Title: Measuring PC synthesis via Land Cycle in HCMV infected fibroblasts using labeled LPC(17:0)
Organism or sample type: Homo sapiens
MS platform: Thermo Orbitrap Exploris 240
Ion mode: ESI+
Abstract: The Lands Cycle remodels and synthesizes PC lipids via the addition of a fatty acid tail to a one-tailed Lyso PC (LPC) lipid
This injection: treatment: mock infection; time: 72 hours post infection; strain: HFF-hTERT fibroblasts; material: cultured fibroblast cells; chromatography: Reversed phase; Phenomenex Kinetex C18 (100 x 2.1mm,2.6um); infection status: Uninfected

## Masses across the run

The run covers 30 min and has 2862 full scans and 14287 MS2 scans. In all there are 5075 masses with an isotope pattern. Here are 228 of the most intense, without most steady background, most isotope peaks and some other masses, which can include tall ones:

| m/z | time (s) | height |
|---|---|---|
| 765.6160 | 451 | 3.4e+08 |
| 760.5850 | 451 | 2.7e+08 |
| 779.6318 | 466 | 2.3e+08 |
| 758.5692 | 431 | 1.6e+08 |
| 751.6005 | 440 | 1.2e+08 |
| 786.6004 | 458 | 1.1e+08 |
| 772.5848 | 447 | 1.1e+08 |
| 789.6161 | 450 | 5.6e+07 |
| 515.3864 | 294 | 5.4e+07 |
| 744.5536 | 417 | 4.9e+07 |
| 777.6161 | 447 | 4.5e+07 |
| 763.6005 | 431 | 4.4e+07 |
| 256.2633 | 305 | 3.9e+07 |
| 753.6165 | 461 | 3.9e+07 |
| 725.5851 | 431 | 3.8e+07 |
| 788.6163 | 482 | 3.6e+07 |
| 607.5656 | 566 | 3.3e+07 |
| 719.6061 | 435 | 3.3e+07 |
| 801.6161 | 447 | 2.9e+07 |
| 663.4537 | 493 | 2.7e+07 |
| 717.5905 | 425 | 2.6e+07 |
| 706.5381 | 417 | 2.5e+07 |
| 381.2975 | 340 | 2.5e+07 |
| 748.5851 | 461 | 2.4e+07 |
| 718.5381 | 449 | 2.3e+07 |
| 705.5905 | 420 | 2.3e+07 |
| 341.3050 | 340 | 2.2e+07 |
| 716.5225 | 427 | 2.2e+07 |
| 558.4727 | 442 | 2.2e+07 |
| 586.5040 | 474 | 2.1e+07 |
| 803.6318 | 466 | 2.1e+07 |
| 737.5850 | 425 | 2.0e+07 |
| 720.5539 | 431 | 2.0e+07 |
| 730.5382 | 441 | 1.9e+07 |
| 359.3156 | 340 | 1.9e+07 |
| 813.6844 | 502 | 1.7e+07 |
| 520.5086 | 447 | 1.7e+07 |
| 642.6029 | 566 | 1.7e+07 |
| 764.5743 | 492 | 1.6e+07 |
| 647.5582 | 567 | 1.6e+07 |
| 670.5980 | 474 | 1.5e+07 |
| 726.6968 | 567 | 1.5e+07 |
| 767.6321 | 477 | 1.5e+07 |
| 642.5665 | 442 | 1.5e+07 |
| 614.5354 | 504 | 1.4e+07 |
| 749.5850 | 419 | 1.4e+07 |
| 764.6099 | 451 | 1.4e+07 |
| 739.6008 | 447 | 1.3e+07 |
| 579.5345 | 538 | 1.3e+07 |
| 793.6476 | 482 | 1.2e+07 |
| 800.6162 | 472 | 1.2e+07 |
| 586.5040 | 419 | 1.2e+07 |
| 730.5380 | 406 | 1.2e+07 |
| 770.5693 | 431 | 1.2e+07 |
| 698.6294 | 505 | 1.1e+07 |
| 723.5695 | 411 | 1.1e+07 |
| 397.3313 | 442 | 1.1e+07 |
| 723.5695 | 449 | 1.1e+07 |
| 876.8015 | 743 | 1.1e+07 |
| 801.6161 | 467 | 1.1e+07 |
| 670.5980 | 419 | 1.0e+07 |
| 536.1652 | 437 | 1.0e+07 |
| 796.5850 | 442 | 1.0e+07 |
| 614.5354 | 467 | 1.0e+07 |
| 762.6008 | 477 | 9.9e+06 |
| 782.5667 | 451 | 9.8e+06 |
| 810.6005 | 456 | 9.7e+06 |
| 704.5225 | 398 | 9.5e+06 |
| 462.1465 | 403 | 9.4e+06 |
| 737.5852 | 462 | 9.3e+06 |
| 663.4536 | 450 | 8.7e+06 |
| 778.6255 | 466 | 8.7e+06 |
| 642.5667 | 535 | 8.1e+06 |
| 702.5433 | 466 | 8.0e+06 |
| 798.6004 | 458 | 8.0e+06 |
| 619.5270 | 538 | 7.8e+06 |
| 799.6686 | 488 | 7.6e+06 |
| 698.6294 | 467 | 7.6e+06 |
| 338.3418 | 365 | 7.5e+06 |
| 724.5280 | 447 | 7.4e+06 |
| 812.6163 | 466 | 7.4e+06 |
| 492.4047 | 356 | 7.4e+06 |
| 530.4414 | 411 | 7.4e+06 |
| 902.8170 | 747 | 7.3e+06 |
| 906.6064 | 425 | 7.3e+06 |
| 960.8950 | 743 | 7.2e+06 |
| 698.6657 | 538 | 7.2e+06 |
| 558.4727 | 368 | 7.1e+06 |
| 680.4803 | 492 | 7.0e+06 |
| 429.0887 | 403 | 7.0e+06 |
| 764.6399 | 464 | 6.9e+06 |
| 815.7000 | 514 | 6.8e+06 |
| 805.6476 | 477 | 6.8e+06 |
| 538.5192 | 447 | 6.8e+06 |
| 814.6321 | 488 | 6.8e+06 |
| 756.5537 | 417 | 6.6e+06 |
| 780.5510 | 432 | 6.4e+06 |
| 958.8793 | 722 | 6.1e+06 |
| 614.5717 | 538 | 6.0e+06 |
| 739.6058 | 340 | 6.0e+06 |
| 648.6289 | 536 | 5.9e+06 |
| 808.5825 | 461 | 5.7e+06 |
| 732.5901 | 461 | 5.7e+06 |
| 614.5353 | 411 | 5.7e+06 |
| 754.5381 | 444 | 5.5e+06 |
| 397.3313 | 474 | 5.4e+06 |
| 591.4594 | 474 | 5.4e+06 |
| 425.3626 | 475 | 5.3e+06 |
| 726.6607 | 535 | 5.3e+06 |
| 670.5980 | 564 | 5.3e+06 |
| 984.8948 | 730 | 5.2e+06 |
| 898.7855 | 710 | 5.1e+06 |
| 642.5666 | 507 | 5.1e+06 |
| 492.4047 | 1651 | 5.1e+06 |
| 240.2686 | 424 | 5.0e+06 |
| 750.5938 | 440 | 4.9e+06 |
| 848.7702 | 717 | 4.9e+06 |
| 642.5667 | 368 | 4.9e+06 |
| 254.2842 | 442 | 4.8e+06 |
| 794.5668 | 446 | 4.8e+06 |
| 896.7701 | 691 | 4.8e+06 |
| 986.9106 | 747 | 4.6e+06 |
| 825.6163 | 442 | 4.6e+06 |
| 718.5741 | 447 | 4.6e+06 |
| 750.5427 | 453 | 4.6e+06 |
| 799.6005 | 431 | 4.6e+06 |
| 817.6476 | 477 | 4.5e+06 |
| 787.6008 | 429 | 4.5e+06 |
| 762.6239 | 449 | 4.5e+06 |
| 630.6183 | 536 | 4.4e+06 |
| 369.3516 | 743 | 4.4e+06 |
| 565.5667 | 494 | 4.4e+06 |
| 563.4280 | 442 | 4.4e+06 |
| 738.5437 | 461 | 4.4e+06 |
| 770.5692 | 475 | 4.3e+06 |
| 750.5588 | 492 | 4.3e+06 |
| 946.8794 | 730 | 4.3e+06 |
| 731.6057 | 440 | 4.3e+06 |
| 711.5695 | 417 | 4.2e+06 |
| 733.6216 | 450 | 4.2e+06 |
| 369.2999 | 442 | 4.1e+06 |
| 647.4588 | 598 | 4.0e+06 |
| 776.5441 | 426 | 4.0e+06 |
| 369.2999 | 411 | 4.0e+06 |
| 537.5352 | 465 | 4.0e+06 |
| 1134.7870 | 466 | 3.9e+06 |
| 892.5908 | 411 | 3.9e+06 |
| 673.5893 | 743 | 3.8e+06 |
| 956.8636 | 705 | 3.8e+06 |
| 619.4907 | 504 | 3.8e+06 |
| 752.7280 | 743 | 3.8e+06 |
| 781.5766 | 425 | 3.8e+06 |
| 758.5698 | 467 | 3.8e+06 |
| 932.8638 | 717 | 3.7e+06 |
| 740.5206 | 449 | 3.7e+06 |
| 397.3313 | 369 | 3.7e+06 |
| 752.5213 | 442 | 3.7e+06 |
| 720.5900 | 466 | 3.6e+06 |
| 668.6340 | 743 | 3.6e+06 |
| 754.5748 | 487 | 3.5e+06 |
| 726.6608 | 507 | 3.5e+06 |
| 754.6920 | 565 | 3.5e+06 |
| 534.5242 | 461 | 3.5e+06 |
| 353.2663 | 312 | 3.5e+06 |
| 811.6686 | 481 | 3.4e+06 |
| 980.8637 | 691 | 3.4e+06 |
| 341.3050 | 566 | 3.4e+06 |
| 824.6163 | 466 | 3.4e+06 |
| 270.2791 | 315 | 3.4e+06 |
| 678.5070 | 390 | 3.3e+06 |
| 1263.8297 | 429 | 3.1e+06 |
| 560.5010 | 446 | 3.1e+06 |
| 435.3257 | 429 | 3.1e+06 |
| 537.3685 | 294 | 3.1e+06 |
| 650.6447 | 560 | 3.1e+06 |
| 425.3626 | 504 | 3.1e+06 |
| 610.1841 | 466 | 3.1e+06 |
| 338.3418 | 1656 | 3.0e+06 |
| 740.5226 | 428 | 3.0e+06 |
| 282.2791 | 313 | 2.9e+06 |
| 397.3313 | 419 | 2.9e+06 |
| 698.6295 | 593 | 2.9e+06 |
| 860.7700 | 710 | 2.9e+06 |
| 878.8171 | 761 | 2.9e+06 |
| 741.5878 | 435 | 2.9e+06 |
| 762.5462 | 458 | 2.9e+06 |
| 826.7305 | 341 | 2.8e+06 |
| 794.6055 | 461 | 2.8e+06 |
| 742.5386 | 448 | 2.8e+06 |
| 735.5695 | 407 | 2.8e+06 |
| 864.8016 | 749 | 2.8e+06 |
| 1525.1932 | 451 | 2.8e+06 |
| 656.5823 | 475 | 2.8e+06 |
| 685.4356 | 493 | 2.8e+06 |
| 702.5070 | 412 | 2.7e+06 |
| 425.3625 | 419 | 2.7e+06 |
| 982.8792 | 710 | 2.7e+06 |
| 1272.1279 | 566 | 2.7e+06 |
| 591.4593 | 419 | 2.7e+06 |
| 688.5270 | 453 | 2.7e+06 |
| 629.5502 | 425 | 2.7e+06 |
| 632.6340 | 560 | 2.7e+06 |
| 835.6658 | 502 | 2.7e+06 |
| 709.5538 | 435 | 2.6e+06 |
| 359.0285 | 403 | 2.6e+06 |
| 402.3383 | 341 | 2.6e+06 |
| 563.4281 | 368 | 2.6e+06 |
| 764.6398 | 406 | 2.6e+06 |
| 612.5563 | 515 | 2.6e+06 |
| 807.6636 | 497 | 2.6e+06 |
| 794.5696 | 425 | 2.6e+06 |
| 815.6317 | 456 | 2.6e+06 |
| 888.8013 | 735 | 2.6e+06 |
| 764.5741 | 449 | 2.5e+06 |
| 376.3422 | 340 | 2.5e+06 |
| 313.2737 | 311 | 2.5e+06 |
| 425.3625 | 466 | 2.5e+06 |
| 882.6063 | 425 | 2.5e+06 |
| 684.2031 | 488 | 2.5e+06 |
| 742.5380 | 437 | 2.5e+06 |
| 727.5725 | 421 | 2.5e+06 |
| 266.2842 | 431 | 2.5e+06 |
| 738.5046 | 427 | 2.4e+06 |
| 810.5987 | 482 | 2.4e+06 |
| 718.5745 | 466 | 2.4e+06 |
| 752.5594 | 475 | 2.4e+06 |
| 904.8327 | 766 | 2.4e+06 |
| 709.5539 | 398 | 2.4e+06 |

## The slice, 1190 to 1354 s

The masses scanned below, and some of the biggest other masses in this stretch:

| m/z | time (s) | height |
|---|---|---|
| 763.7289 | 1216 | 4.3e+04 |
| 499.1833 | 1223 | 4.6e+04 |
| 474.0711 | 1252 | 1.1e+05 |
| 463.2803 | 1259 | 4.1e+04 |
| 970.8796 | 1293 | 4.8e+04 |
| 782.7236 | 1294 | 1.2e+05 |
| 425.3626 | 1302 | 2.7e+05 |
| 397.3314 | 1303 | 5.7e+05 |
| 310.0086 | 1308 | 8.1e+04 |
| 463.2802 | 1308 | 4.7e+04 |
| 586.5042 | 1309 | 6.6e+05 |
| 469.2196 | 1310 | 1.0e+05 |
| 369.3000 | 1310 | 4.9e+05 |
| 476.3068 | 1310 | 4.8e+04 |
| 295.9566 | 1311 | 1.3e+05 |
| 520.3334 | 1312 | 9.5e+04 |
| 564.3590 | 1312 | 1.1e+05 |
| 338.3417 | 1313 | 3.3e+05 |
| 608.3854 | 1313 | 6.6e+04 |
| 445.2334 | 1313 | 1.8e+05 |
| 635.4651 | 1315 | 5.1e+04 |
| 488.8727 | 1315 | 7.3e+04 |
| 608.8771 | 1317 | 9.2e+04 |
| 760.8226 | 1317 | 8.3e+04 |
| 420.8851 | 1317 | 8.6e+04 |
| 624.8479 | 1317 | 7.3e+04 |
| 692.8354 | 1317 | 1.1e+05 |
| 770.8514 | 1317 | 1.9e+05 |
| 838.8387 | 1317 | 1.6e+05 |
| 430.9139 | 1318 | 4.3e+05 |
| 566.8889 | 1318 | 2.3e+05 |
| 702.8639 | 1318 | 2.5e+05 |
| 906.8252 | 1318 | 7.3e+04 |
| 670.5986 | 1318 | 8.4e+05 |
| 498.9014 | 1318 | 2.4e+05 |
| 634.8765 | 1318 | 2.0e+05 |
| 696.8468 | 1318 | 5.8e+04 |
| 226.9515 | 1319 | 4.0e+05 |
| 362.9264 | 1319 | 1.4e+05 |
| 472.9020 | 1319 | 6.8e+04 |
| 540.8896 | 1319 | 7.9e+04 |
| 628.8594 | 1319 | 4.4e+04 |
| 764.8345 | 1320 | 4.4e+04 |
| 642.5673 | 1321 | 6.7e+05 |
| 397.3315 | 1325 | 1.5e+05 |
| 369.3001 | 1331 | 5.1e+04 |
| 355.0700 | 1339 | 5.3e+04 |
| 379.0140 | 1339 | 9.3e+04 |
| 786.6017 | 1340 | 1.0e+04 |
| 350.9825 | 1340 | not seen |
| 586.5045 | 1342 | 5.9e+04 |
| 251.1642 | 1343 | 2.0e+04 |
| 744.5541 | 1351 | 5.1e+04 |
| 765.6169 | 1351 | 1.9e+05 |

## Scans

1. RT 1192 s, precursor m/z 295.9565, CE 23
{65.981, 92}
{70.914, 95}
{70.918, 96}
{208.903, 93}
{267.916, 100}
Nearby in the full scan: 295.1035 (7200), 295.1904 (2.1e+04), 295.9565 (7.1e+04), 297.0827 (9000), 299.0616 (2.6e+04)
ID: Reads as inorganic or metal-containing ion.

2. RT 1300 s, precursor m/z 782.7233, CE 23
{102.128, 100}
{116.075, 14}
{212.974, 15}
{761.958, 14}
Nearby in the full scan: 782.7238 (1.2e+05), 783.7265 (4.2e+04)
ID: Composition C48H96NO6+; not identified further.

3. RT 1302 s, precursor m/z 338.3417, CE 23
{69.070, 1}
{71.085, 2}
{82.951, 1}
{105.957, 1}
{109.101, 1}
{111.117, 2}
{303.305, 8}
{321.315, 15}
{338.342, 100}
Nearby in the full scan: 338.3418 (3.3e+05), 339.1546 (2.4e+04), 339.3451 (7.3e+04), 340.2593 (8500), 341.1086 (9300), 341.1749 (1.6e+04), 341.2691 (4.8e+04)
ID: Composition C22H44NO+; not identified further. Likely class: Fatty Acyls.
Peak formulas, by exact mass:
  69.070: C5H9+
  71.085: C5H11+
  109.101: C8H13+
  111.117: C8H15+
  303.305: C22H39+ (loss of H2O + NH3)
  321.315: C22H41O+ (loss of NH3)
  338.342: precursor

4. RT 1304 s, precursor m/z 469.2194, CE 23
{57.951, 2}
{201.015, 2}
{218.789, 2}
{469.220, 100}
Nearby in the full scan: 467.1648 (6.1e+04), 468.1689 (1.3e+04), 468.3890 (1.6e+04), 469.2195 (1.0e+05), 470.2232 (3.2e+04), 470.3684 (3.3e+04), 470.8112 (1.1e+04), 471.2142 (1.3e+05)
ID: Best ion formula, uncertain: C25H34NaO7+.

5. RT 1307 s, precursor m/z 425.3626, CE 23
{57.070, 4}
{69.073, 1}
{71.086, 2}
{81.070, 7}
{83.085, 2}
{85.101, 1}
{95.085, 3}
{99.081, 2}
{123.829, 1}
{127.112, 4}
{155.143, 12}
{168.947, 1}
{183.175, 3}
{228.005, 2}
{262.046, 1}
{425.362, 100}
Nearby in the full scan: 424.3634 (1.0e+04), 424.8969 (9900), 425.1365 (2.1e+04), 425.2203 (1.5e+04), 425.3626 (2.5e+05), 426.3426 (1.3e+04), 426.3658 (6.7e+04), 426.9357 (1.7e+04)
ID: Composition C26H49O4+; not identified further. Possibly formed in the source.
Peak formulas, by exact mass:
  57.070: C4H9+
  71.086: C5H11+
  81.070: C6H9+
  83.085: C6H11+
  85.101: C6H13+
  95.085: C7H11+
  99.081: C6H11O+
  127.112: C8H15O+
  155.143: C10H19O+
  183.175: C12H23O+
  425.362: precursor

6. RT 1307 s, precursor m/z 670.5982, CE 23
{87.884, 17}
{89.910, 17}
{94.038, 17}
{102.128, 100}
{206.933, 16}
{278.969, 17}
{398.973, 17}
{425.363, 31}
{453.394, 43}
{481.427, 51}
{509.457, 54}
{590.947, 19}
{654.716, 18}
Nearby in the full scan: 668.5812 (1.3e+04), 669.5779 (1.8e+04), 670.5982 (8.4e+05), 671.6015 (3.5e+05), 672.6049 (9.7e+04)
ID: Composition C40H80NO6+; not identified further. Likely class: Glycerolipids.
Peak formulas, by exact mass:
  425.363: C26H49O4+
  453.394: C28H53O4+
  509.457: C32H61O4+ (loss of C8H19NO2)

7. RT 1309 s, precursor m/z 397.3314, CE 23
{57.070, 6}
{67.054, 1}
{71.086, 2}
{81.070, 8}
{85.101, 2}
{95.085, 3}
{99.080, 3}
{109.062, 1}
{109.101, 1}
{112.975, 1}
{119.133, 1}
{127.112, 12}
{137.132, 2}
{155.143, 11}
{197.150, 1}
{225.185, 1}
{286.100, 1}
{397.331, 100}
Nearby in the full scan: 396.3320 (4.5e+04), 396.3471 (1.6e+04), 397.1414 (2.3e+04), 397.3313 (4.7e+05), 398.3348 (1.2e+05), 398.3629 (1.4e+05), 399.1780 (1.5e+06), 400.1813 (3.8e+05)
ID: Composition C24H45O4+; not identified further. Likely class: Fatty Acyls.
Peak formulas, by exact mass:
  57.070: C4H9+
  67.054: C5H7+
  71.086: C5H11+
  81.070: C6H9+
  85.101: C6H13+
  95.085: C7H11+
  99.080: C6H11O+
  109.101: C8H13+
  127.112: C8H15O+
  137.132: C10H17+
  155.143: C10H19O+
  225.185: C14H25O2+ (loss of C10H20O2)
  397.331: precursor

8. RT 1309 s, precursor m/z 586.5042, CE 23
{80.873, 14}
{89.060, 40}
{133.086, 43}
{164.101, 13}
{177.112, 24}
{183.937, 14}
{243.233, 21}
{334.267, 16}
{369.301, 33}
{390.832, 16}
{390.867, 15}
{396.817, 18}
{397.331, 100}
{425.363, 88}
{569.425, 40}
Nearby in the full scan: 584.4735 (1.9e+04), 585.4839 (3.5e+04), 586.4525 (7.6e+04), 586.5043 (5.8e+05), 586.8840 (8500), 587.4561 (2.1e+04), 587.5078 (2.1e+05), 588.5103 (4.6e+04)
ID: Best ion formula, uncertain: C34H68NO6+.
Peak formulas, by exact mass:
  243.233: C15H31O2+
  369.301: C22H41O4+
  397.331: C24H45O4+ (loss of C10H23NO2)
  425.363: C26H49O4+ (loss of C8H19NO2)

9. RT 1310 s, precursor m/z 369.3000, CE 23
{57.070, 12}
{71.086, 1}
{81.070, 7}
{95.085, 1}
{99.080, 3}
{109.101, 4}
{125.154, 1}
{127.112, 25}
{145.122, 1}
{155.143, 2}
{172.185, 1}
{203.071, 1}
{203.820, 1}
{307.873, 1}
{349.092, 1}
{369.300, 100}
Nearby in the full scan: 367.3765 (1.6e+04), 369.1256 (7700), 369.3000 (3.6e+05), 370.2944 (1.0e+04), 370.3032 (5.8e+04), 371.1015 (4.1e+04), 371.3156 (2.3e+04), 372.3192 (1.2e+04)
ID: Composition C22H41O4+; not identified further.
Peak formulas, by exact mass:
  57.070: C4H9+
  71.086: C5H11+
  81.070: C6H9+
  99.080: C6H11O+
  109.101: C8H13+
  127.112: C8H15O+
  145.122: C8H17O2+
  155.143: C10H19O+
  369.300: precursor

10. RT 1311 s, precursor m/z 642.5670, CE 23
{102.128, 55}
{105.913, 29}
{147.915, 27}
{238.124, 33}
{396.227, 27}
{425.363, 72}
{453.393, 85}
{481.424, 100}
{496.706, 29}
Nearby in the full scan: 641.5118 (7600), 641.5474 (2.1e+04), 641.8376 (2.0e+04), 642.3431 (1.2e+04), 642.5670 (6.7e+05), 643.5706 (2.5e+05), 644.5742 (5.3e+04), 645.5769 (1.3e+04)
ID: Composition C38H76NO6+; not identified further. Likely class: Glycerolipids.
Peak formulas, by exact mass:
  425.363: C26H49O4+
  453.393: C28H53O4+ (loss of C10H23NO2)
  481.424: C30H57O4+ (loss of C8H19NO2)

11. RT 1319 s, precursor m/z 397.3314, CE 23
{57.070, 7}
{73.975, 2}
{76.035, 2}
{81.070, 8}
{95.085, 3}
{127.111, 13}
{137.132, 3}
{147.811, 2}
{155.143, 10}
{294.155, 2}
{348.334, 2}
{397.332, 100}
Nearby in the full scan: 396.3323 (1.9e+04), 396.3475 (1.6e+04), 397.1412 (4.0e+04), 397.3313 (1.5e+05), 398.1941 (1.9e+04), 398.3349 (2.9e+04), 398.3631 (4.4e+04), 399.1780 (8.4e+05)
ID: Composition C24H45O4+; not identified further. Possibly formed in the source.
Peak formulas, by exact mass:
  57.070: C4H9+
  81.070: C6H9+
  95.085: C7H11+
  127.111: C8H15O+
  137.132: C10H17+
  155.143: C10H19O+
  397.332: precursor

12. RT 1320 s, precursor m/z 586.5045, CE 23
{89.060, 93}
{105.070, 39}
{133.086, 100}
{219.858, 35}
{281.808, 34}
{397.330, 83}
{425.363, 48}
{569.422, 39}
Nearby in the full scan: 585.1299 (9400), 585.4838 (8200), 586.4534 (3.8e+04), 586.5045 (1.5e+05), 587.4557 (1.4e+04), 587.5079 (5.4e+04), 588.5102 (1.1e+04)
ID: Best ion formula, uncertain: C34H68NO6+.
Peak formulas, by exact mass:
  105.070: C8H9+
  425.363: C26H49O4+ (loss of C8H19NO2)

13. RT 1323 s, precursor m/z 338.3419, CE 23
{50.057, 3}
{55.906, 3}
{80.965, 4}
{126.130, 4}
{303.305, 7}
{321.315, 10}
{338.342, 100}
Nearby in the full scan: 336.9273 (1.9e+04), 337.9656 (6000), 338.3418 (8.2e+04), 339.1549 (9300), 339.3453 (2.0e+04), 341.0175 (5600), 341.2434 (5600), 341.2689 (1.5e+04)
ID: Composition C22H44NO+; not identified further.
Peak formulas, by exact mass:
  303.305: C22H39+ (loss of H2O + NH3)
  321.315: C22H41O+ (loss of NH3)
  338.342: precursor

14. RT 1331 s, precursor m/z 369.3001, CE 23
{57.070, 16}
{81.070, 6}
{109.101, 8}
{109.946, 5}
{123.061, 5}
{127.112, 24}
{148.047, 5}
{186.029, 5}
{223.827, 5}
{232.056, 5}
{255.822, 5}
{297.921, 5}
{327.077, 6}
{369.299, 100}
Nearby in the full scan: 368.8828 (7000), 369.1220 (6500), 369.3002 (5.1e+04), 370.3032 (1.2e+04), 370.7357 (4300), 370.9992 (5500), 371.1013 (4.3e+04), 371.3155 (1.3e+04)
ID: Composition C22H41O4+; not identified further.
Structure candidates for C22H40O4 [M+H]+, most likely first:
  (4-octanoyloxycyclohexyl) octanoate, CCCCCCCC(=O)OC1CCC(OC(=O)CCCCCCC)CC1 (0.35)
  (1-octanoyloxycyclohexyl) octanoate, CCCCCCCC(=O)OC1(OC(=O)CCCCCCC)CCCCC1 (0.08)
  [2-(6-methylheptanoyloxy)cyclohexyl] 6-methylheptanoate, CC(C)CCCCC(=O)OC1CCCCC1OC(=O)CCCCC(C)C (0.04)
  [(1R,2R)-2-octanoyloxycyclohexyl] octanoate, CCCCCCCC(=O)OC1CCCCC1OC(=O)CCCCCCC (0.04)
  [4-(6-methylheptanoyloxy)cyclohexyl] 6-methylheptanoate, CC(C)CCCCC(=O)OC1CCC(OC(=O)CCCCC(C)C)CC1 (0.04)
  not listed (0.45)
Peak formulas, by exact mass:
  57.070: C4H9+
  81.070: C6H9+
  109.101: C8H13+
  127.112: C8H15O+
  369.299: precursor

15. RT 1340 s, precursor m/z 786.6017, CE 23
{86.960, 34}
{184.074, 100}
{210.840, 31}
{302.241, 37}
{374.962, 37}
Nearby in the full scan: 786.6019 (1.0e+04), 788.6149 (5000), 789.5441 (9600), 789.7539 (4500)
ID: Fragments are those of a phosphatidylcholine. Mass fits PC 36:2, C44H84NO8P, as [M+H]+.
Peak formulas, by exact mass:
  184.074: C5H15NO4P+

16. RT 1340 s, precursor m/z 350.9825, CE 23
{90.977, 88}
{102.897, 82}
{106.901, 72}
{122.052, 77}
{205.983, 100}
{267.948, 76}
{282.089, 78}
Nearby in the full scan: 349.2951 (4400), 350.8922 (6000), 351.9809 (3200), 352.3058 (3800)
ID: Reads as inorganic or metal-containing ion.

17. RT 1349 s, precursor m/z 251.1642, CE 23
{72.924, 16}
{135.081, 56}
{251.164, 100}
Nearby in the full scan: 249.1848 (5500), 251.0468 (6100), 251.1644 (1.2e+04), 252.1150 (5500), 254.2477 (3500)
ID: Composition C15H23O3+; not identified further. A better scan would help confirm this.
Peak formulas, by exact mass:
  135.081: C9H11O+ (loss of C6H12O2)
  251.164: precursor

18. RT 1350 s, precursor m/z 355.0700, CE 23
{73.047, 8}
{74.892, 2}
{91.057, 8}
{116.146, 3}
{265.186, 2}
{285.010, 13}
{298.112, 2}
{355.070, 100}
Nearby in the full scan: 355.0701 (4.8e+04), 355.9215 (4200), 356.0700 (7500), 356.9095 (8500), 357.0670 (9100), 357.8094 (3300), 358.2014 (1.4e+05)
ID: Reads as siloxane background ion.

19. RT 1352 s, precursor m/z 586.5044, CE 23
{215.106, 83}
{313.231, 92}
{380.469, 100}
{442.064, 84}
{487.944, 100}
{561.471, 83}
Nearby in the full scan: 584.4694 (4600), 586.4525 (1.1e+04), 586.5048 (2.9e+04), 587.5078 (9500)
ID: Composition C34H68NO6+; not identified further. A better scan would help confirm this. Much of the strong signal is not assigned to this ion.

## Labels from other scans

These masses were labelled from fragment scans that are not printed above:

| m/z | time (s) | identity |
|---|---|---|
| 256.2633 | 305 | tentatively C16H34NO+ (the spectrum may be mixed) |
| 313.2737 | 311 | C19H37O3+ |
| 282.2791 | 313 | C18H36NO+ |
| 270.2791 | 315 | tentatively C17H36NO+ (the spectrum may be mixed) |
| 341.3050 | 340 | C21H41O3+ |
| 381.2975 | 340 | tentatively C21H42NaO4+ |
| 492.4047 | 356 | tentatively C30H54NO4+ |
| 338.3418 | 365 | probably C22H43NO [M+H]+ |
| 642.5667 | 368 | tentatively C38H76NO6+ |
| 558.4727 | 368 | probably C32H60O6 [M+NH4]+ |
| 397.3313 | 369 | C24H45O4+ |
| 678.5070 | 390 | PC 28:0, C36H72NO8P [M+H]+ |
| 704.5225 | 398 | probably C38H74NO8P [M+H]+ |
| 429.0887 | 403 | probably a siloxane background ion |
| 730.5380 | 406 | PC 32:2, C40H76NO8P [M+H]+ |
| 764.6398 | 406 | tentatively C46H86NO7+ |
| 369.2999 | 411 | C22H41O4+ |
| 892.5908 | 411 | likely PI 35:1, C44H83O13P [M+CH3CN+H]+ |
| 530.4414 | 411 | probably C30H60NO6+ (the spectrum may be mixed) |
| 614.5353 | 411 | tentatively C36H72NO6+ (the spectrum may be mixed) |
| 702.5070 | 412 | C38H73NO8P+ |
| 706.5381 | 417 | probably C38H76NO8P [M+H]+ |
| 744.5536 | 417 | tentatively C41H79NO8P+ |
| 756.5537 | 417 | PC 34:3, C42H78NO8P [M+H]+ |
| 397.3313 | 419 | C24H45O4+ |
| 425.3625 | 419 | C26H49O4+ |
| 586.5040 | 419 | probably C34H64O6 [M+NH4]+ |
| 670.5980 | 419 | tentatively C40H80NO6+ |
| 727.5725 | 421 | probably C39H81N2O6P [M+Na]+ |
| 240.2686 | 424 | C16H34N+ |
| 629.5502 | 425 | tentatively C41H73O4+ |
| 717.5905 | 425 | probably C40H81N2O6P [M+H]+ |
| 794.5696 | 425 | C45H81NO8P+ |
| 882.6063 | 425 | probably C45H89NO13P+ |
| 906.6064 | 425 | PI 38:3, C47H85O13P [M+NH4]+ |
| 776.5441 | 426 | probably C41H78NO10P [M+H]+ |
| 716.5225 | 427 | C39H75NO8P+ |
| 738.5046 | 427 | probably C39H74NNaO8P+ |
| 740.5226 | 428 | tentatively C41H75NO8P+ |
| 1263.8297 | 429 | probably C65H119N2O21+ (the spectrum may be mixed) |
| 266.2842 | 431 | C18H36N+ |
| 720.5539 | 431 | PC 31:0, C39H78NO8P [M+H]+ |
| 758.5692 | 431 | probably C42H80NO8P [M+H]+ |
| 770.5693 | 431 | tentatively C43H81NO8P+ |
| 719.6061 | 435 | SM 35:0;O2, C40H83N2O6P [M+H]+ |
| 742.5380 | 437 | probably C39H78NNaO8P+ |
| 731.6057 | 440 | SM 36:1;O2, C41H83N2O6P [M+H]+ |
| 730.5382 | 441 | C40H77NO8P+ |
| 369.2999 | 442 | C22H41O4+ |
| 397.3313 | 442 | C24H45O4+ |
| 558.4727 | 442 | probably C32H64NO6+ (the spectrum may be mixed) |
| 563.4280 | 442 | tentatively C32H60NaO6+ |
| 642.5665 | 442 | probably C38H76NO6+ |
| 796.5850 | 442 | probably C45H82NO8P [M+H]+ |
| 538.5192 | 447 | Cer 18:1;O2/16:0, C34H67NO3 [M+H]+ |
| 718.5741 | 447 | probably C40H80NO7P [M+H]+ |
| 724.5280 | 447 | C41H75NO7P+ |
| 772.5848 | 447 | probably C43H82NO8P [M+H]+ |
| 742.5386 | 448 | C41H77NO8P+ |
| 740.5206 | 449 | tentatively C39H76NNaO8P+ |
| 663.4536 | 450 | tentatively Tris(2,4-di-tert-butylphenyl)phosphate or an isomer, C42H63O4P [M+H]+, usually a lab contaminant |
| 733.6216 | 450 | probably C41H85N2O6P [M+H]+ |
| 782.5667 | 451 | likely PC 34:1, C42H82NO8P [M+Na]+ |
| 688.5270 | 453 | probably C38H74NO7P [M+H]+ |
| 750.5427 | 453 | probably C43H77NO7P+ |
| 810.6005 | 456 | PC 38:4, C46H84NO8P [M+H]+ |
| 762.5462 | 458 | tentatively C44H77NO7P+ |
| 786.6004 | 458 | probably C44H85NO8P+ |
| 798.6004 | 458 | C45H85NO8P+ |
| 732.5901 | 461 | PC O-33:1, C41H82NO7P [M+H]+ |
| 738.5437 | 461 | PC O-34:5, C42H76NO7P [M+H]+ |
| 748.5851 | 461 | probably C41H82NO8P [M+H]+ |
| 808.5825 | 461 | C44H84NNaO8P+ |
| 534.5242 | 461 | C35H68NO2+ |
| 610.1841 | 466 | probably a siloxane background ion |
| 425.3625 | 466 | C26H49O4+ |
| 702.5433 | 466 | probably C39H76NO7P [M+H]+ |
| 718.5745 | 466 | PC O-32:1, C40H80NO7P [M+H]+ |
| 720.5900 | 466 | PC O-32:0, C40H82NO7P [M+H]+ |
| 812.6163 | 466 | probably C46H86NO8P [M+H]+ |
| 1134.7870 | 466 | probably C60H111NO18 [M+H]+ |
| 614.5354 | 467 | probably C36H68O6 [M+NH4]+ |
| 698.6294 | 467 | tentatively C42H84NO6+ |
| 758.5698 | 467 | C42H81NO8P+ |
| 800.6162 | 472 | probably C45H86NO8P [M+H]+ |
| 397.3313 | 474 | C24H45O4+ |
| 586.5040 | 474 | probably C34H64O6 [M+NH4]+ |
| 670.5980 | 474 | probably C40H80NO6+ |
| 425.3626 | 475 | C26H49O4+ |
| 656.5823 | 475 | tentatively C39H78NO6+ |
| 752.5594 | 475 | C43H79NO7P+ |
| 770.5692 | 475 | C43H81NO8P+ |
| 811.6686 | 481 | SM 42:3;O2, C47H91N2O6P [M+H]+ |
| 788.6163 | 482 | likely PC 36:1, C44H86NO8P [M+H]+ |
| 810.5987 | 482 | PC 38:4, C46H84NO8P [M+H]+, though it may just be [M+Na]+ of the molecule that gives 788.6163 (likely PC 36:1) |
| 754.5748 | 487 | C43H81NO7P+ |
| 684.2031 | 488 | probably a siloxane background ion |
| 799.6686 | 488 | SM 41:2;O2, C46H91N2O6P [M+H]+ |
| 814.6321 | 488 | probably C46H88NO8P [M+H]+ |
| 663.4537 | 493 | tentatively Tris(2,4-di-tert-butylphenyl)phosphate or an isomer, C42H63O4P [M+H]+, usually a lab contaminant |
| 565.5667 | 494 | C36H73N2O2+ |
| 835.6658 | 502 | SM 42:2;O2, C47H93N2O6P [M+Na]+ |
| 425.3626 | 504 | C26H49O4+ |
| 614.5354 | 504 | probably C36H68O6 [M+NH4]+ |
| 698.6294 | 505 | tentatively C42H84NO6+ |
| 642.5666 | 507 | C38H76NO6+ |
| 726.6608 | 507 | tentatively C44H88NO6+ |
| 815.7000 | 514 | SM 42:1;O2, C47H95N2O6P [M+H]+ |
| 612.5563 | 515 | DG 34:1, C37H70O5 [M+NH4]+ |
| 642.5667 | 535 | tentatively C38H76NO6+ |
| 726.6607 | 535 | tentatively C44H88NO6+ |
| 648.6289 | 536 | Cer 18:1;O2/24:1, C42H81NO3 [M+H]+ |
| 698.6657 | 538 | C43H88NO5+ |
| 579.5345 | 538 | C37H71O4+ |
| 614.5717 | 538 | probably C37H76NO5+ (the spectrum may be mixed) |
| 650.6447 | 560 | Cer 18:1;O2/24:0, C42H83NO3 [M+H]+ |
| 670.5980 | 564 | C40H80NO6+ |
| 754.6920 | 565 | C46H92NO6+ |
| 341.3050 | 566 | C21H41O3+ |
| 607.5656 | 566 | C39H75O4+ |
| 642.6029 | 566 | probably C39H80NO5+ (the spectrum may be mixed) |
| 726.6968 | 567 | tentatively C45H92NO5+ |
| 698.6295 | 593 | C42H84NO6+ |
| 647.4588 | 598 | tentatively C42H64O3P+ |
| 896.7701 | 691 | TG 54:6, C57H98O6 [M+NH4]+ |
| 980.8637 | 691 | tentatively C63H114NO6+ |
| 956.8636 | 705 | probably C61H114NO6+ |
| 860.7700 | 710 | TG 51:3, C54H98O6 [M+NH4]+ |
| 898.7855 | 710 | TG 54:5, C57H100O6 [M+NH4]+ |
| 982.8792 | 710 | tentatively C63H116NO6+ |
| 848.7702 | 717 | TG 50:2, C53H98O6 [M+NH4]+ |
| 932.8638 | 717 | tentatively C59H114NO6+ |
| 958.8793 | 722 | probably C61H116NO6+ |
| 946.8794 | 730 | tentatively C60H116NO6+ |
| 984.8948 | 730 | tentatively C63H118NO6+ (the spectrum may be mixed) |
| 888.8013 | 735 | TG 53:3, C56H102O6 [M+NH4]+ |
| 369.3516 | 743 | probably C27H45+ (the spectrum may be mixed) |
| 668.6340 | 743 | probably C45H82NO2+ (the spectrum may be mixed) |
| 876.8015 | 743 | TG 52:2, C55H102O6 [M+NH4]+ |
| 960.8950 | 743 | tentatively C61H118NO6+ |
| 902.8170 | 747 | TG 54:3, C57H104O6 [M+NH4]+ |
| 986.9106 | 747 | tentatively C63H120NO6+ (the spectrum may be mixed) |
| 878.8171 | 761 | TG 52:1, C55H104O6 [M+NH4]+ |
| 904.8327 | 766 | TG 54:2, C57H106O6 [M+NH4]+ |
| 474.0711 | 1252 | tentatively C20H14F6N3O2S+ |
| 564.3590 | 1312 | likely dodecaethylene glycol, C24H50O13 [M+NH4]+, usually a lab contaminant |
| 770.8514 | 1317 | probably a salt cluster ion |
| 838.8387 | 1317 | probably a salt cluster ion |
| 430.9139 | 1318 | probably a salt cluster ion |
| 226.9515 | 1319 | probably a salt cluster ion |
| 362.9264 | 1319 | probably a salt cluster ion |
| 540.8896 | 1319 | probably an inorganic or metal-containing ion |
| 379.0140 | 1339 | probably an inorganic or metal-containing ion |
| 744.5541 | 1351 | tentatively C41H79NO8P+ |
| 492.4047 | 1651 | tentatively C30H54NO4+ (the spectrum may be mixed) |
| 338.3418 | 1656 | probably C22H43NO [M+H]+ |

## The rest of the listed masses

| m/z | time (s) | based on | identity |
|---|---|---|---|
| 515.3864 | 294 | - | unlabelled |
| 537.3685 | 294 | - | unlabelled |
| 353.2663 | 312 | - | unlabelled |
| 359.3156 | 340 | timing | probably [M+H]+ of the molecule that gives 381.2975 (tentatively C21H42O4) |
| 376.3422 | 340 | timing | probably [M+NH4]+ of the molecule that gives 381.2975 (tentatively C21H42O4) |
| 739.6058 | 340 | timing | probably [2M+Na]+ of the molecule that gives 381.2975 (tentatively C21H42O4) |
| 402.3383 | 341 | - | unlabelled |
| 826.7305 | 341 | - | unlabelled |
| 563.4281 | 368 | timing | probably [M+Na]+ of the molecule that gives 558.4727 (C32H60O6) |
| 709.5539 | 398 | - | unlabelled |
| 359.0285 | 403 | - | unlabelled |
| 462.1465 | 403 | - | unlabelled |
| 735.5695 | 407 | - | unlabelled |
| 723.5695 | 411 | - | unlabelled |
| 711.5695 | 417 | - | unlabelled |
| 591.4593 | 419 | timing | probably [M+Na]+ of the molecule that gives 586.5040 (C34H64O6) |
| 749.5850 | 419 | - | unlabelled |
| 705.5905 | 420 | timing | probably [M+H]+ of the molecule that gives 727.5725 (C39H81N2O6P) |
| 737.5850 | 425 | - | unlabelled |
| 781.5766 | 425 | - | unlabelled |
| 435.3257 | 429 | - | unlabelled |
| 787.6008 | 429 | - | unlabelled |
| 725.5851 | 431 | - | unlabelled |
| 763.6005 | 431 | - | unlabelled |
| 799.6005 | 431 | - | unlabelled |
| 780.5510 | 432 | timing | probably [M+Na]+ of the molecule that gives 758.5692 (C42H80NO8P) |
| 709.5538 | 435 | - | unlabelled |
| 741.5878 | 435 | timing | probably [M+Na]+ of the molecule that gives 719.6061 (SM 35:0;O2) |
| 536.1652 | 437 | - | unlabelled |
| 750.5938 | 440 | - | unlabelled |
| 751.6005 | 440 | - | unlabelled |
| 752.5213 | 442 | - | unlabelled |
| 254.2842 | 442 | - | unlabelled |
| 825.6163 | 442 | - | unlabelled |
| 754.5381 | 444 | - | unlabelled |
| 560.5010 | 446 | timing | probably [M+Na]+ of the molecule that gives 538.5192 (Cer 18:1;O2/16:0) |
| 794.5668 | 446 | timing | probably [M+Na]+ of the molecule that gives 772.5848 (C43H82NO8P) |
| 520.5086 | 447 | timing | probably [M+H-H2O]+ of the molecule that gives 538.5192 (Cer 18:1;O2/16:0) |
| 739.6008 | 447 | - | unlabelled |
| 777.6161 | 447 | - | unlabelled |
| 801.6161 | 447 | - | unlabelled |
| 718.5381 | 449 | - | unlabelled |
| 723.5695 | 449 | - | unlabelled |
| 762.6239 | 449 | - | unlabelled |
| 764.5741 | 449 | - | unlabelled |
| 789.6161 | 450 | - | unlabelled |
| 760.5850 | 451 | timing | probably [M+H]+ of the molecule that gives 782.5667 (likely PC 34:1) |
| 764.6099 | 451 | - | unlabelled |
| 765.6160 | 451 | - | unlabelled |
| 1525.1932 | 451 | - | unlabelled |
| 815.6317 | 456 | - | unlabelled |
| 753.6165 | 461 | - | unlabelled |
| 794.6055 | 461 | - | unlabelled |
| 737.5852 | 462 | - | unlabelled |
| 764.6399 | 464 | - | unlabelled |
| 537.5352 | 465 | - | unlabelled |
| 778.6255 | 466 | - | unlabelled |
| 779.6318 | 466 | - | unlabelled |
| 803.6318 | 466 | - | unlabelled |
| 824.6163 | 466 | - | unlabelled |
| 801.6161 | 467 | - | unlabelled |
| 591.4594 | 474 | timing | probably [M+Na]+ of the molecule that gives 586.5040 (C34H64O6) |
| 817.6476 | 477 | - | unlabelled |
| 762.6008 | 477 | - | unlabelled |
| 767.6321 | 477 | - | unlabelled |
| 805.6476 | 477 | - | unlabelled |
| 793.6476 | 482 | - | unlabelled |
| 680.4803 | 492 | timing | probably [M+NH4]+ of the molecule that gives 663.4537 (tentatively Tris(2,4-di-tert-butylphenyl)phosphate or an isomer), usually a lab contaminant |
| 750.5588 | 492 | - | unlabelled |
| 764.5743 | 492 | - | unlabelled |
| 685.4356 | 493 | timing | probably [M+Na]+ of the molecule that gives 663.4537 (tentatively Tris(2,4-di-tert-butylphenyl)phosphate or an isomer), usually a lab contaminant |
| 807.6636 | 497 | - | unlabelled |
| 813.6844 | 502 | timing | probably [M+H]+ of the molecule that gives 835.6658 (SM 42:2;O2) |
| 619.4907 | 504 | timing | probably [M+Na]+ of the molecule that gives 614.5354 (C36H68O6) |
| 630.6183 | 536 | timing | probably [M+H-H2O]+ of the molecule that gives 648.6289 (Cer 18:1;O2/24:1) |
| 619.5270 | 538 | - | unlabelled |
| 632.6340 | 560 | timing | probably [M+H-H2O]+ of the molecule that gives 650.6447 (Cer 18:1;O2/24:0) |
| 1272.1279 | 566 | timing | probably [2M+Na]+ of the molecule that gives 642.6029 (C39H76O5) |
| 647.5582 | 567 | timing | probably [M+Na]+ of the molecule that gives 642.6029 (C39H76O5) |
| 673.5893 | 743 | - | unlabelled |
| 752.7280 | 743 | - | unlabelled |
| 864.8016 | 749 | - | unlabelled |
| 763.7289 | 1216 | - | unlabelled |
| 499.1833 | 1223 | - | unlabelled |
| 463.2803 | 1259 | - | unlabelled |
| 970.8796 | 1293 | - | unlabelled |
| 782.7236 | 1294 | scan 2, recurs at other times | C48H96NO6+ (perhaps background, or a peak's tail) |
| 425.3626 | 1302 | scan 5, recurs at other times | C26H49O4+ (perhaps background, or a peak's tail) |
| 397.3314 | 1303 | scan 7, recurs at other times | C24H45O4+ (perhaps background, or a peak's tail) |
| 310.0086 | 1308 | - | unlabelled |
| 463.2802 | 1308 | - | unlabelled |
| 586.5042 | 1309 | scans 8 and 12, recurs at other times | tentatively C34H68NO6+ (perhaps background, or a peak's tail) |
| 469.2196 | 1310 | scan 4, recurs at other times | tentatively C25H34NaO7+ (perhaps background, or a peak's tail) |
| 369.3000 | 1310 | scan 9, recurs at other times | C22H41O4+ (perhaps background, or a peak's tail) |
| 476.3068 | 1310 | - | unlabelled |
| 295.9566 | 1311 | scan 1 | probably an inorganic or metal-containing ion |
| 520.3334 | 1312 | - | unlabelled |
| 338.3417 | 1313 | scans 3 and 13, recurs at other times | C22H44NO+ (perhaps background, or a peak's tail) |
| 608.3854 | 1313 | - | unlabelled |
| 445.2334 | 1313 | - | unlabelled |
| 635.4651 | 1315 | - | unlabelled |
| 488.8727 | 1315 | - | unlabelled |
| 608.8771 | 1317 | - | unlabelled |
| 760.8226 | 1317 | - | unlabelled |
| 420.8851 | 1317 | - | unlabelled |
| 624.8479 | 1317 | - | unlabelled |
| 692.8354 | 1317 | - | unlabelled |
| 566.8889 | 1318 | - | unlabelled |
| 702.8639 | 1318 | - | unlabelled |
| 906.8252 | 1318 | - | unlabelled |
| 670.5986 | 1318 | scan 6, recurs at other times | C40H80NO6+ (perhaps background, or a peak's tail) |
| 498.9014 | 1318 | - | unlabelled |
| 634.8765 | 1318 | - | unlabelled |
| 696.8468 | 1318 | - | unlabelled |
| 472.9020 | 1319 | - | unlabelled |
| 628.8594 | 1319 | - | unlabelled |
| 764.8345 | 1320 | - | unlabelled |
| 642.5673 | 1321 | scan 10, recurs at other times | C38H76NO6+ (perhaps background, or a peak's tail) |
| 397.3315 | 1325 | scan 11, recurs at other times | C24H45O4+ (perhaps background, or a peak's tail) |
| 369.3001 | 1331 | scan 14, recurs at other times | C22H41O4+ (perhaps background, or a peak's tail) |
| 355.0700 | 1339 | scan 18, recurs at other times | probably a siloxane background ion (perhaps background, or a peak's tail) |
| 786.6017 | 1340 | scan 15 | PC 36:2, C44H84NO8P [M+H]+ |
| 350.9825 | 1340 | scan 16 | probably an inorganic or metal-containing ion (not in the survey scan, so doubtful) |
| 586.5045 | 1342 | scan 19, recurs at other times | probably C34H68NO6+ (the spectrum may be mixed) (perhaps background, or a peak's tail) |
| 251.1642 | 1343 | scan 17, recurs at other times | probably C15H23O3+ (perhaps background, or a peak's tail) |
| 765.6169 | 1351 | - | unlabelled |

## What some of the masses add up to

- At 340 s, 4 masses probably come from one molecule, C21H42O4: 381.2975 [M+Na]+, 359.3156 [M+H]+, 376.3422 [M+NH4]+ and 739.6058 [2M+Na]+.
- At 368 s, 2 masses probably come from one molecule, C32H60O6: 558.4727 [M+NH4]+ and 563.4281 [M+Na]+.
- At 419 s, 2 masses probably come from one molecule, C34H64O6: 586.5040 [M+NH4]+ and 591.4593 [M+Na]+.
- At 421 s, 2 masses probably come from one molecule, C39H81N2O6P: 727.5725 [M+Na]+ and 705.5905 [M+H]+.
- At 431 s, 2 masses probably come from one molecule, C42H80NO8P: 758.5692 [M+H]+ and 780.5510 [M+Na]+.
- At 435 s, 2 masses probably come from one molecule, SM 35:0;O2 (C40H83N2O6P): 719.6061 [M+H]+ and 741.5878 [M+Na]+.
- At 447 s, 3 masses probably come from one molecule, Cer 18:1;O2/16:0 (C34H67NO3): 538.5192 [M+H]+, 560.5010 [M+Na]+ and 520.5086 [M+H-H2O]+.
- At 447 s, 2 masses probably come from one molecule, C43H82NO8P: 772.5848 [M+H]+ and 794.5668 [M+Na]+.
- At 451 s, 2 masses probably come from one molecule, likely PC 34:1 (C42H82NO8P): 782.5667 [M+Na]+ and 760.5850 [M+H]+.
- At 474 s, 2 masses probably come from one molecule, C34H64O6: 586.5040 [M+NH4]+ and 591.4594 [M+Na]+.
- At 493 s, 3 masses probably come from one molecule, tentatively Tris(2,4-di-tert-butylphenyl)phosphate or an isomer (C42H63O4P), usually a lab contaminant: 663.4537 [M+H]+, 685.4356 [M+Na]+ and 680.4803 [M+NH4]+.
- At 502 s, 2 masses probably come from one molecule, SM 42:2;O2 (C47H93N2O6P): 835.6658 [M+Na]+ and 813.6844 [M+H]+.
- At 504 s, 2 masses probably come from one molecule, C36H68O6: 614.5354 [M+NH4]+ and 619.4907 [M+Na]+.
- At 536 s, 2 masses probably come from one molecule, Cer 18:1;O2/24:1 (C42H81NO3): 648.6289 [M+H]+ and 630.6183 [M+H-H2O]+.
- At 560 s, 2 masses probably come from one molecule, Cer 18:1;O2/24:0 (C42H83NO3): 650.6447 [M+H]+ and 632.6340 [M+H-H2O]+.
- At 566 s, 3 masses probably come from one molecule, C39H76O5: 642.6029 [M+NH4]+, 647.5582 [M+Na]+ and 1272.1279 [2M+Na]+.